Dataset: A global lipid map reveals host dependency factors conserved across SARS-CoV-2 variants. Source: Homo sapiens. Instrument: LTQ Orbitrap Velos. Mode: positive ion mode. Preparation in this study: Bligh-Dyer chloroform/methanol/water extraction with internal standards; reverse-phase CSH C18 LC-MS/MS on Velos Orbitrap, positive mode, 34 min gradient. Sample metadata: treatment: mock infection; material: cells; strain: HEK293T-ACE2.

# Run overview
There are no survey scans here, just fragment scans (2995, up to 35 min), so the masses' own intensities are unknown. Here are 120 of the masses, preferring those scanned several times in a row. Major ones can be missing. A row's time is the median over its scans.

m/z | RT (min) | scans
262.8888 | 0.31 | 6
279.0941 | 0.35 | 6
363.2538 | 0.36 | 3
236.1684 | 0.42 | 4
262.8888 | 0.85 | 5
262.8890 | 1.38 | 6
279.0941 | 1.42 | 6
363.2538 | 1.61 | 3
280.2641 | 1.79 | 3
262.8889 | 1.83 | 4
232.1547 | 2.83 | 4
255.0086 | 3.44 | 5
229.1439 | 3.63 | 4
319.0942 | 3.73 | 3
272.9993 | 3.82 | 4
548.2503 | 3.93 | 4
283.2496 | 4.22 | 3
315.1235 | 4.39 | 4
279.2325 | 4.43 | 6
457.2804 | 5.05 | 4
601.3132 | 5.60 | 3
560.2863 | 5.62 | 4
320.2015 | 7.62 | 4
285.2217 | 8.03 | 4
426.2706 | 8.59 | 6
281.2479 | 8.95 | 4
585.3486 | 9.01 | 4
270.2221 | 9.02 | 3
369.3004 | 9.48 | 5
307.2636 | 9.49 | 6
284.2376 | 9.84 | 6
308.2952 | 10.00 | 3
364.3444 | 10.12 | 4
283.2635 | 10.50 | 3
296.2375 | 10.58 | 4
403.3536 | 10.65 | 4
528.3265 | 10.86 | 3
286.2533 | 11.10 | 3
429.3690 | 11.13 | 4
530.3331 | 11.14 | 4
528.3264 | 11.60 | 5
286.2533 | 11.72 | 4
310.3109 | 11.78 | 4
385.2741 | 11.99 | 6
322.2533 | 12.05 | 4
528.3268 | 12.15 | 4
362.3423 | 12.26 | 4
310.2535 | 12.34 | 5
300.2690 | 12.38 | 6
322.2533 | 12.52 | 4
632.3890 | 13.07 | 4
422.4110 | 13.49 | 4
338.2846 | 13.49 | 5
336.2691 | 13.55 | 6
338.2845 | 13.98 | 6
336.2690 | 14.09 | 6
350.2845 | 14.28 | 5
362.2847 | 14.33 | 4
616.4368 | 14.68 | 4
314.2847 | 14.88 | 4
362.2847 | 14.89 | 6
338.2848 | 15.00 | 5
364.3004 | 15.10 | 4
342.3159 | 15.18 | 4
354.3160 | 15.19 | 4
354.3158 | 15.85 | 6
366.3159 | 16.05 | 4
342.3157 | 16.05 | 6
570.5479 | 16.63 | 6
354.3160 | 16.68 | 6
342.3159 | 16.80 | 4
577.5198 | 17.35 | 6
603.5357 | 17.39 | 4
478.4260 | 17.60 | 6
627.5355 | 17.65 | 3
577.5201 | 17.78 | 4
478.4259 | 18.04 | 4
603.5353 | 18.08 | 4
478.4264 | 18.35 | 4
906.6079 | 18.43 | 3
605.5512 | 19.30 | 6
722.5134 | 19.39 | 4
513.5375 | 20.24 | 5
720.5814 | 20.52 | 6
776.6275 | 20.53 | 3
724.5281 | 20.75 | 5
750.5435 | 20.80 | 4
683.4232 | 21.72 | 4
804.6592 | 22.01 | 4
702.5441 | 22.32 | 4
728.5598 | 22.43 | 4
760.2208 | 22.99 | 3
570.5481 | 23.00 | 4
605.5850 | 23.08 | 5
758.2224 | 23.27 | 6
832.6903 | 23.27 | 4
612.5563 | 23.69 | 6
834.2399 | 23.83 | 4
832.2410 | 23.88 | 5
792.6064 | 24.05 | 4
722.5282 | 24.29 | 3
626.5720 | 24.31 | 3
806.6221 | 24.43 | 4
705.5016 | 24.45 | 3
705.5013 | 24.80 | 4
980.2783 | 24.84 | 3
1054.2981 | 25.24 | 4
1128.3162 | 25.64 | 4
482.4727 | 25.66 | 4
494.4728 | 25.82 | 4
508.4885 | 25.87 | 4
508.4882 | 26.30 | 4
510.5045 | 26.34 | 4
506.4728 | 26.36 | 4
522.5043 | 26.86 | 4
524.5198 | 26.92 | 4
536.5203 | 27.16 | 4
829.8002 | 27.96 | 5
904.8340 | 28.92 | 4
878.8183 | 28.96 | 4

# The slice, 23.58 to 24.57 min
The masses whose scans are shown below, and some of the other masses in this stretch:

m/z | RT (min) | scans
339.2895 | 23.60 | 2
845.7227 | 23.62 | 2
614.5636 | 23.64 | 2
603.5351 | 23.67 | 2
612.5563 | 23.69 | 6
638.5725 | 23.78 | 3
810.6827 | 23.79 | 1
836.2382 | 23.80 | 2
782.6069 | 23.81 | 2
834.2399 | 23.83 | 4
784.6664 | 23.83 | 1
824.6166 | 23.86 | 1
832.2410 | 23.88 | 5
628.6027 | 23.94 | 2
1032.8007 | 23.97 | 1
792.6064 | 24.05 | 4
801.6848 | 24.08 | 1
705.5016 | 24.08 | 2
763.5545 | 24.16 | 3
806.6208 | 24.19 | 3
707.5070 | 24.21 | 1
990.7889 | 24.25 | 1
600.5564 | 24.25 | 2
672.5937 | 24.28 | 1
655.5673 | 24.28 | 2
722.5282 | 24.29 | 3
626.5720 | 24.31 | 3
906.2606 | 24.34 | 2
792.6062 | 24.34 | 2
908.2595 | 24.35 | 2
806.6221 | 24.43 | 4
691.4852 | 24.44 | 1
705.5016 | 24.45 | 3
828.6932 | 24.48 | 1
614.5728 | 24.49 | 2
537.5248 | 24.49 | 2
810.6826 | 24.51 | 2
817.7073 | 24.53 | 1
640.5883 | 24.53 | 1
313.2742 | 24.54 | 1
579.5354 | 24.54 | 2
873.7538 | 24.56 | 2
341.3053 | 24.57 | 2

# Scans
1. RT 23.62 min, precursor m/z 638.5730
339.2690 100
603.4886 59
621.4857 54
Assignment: Composition C39H76NO5+; not identified further. This scan alone may not settle the call. Much of the strong signal is not assigned to this ion.

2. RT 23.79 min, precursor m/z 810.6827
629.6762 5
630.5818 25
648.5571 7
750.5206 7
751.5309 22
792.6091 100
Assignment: Best ion formula, uncertain: C48H92NO8+. This scan alone may not settle the call. Much of the strong signal is not assigned to this ion.

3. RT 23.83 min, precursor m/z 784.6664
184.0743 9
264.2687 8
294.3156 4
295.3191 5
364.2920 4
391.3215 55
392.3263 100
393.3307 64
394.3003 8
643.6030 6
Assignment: Composition C46H90NO8+; not identified further.

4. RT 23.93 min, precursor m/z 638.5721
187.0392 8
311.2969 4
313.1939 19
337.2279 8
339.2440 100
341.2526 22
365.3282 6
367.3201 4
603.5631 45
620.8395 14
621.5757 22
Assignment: Best ion formula, uncertain: C39H76NO5+. Much of the strong signal is not assigned to this ion.

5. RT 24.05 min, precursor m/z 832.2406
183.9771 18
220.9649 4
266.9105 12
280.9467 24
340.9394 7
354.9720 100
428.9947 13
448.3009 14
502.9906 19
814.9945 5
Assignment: Likely siloxane background ion. This scan alone may not settle the call.

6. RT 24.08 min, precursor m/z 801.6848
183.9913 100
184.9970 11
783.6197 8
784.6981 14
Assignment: Best ion formula, uncertain: C46H94N2O6P+. This scan alone may not settle the call.

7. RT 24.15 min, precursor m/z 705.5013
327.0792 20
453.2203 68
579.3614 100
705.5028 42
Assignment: Best ion formula, uncertain: C45H70O4P+. This scan alone may not settle the call.
Chance of each structure for C45H69O4P [M+H]+:
  5% tris(4-nonylphenyl) phosphate, CCCCCCCCCc1ccc(OP(=O)(Oc2ccc(CCCCCCCCC)cc2)Oc2ccc(CCCCCCCCC)cc2)cc1
  5% tris(2-nonylphenyl) phosphate, CCCCCCCCCc1ccccc1OP(=O)(Oc1ccccc1CCCCCCCCC)Oc1ccccc1CCCCCCCCC
  90% something else

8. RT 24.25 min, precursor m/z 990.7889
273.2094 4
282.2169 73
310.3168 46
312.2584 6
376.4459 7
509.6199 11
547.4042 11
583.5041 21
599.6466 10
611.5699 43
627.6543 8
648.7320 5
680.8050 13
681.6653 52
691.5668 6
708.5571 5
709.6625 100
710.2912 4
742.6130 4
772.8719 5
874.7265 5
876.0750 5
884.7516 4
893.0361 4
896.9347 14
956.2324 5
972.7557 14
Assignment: Best ion formula, uncertain: C59H109NO8P+.
Chance of each structure for C59H108NO8P [M+H]+:
  5% CCC=CCC=CCC=CCC=CCC=CCCCCCCCCCCCCCCCCCCCC(=O)OCC(O)COP(=O)(O)OCCNC(=O)CCCCCCCCCCCCCCCCC
  4% CCCCCC=CCC=CCC=CCC=CCC=CCCCCCCCCCCCCCCCCC(=O)OCC(O)COP(=O)(O)OCCNC(=O)CCCCCCCCCCCCCCCCC
  4% CCC=CCC=CCC=CCCCCCCCC(=O)OC(COC=CCCCCCCCCCCC=CCCCC)COP(=O)(O)OCCNC(=O)CCCCCCCCCCCCCCCCC
  87% something else

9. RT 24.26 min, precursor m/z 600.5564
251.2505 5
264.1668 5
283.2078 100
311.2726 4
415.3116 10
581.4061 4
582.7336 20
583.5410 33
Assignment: Best ion formula, uncertain: C36H74NO5+.

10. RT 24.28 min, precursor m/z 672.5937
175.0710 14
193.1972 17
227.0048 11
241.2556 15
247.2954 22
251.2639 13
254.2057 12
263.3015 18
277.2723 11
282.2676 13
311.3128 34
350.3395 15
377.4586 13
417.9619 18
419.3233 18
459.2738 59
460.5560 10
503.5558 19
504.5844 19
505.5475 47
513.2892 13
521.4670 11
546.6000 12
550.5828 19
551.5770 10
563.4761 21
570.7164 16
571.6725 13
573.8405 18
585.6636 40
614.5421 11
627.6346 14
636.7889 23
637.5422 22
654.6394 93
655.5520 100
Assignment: Best ion formula, uncertain: C43H78NO4+. This scan alone may not settle the call. Much of the strong signal is not assigned to this ion.

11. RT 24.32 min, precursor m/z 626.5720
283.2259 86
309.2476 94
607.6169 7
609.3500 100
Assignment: Best ion formula, uncertain: C38H76NO5+. This scan alone may not settle the call.

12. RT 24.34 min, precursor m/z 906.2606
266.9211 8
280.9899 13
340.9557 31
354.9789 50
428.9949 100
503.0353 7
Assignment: Likely siloxane background ion. This scan alone may not settle the call.

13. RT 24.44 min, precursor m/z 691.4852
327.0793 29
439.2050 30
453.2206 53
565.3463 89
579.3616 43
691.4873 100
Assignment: Candidate ion formulas, none certain: C44H68O4P+, score 0.24.

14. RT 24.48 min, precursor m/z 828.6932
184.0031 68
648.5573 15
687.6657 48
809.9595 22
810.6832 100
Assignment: Losses from the precursor: H2O to 810.6832. Best ion formula, uncertain: C48H94NO9+.

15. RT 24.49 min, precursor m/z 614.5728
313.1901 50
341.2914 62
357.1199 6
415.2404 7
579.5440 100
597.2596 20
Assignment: Best ion formula, uncertain: C37H76NO5+.

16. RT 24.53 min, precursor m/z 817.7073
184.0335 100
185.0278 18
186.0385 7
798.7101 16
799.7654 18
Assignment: Best ion formula, uncertain: C47H96N2O6P+. What was isolated is the M+2 isotope of that ion.

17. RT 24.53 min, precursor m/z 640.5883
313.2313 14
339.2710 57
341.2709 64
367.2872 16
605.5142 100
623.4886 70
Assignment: Best ion formula, uncertain: C39H78NO5+. Much of the strong signal is not assigned to this ion.

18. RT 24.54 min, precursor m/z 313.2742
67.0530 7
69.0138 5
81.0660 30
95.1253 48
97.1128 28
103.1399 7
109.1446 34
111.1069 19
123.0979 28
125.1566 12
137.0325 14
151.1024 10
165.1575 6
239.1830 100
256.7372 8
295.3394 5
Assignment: Composition C19H37O3+; not identified further. This scan alone may not settle the call. Much of the strong signal is not assigned to this ion.

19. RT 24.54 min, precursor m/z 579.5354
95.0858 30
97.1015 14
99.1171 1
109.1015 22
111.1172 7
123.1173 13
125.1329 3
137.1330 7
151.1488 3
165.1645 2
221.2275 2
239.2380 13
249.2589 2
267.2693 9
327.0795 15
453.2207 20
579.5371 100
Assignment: Best ion formula, uncertain: C37H71O4+.

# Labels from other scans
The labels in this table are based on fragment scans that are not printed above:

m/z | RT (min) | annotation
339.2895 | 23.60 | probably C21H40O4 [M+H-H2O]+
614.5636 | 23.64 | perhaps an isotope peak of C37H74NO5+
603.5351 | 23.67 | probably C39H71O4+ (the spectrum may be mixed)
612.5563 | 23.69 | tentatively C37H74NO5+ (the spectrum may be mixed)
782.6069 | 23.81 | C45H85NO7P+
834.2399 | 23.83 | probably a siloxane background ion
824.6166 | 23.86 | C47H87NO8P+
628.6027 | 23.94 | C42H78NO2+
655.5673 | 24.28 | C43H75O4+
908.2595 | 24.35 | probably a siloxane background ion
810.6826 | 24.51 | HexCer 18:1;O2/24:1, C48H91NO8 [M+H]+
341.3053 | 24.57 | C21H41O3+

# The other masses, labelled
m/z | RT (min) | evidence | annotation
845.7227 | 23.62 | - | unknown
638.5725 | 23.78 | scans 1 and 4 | probably C39H76NO5+ (the spectrum may be mixed)
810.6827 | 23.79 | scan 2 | tentatively C48H92NO8+ (the spectrum may be mixed)
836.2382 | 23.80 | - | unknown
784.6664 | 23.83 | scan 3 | probably C46H90NO8+
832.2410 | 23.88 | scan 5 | probably a siloxane background ion
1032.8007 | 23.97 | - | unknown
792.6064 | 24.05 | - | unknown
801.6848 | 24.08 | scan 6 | tentatively C46H94N2O6P+
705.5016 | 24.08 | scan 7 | tentatively C45H70O4P+
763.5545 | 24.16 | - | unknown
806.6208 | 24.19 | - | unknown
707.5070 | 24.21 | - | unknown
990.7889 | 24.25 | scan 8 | tentatively C59H109NO8P+
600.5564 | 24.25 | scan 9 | tentatively C36H74NO5+
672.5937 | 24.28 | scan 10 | tentatively C43H78NO4+ (the spectrum may be mixed)
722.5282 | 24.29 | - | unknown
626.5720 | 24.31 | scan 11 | tentatively C38H76NO5+
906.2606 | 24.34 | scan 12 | probably a siloxane background ion
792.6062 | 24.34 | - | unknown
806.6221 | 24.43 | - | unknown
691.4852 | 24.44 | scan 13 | unknown
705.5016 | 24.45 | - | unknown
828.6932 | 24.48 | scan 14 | tentatively C48H94NO9+
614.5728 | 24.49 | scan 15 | tentatively C37H76NO5+
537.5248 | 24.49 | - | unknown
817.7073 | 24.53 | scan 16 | perhaps an isotope peak of C47H96N2O6P+
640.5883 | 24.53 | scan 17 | tentatively C39H78NO5+ (the spectrum may be mixed)
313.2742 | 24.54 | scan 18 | probably C19H37O3+ (the spectrum may be mixed)
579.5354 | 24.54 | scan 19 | tentatively C37H71O4+
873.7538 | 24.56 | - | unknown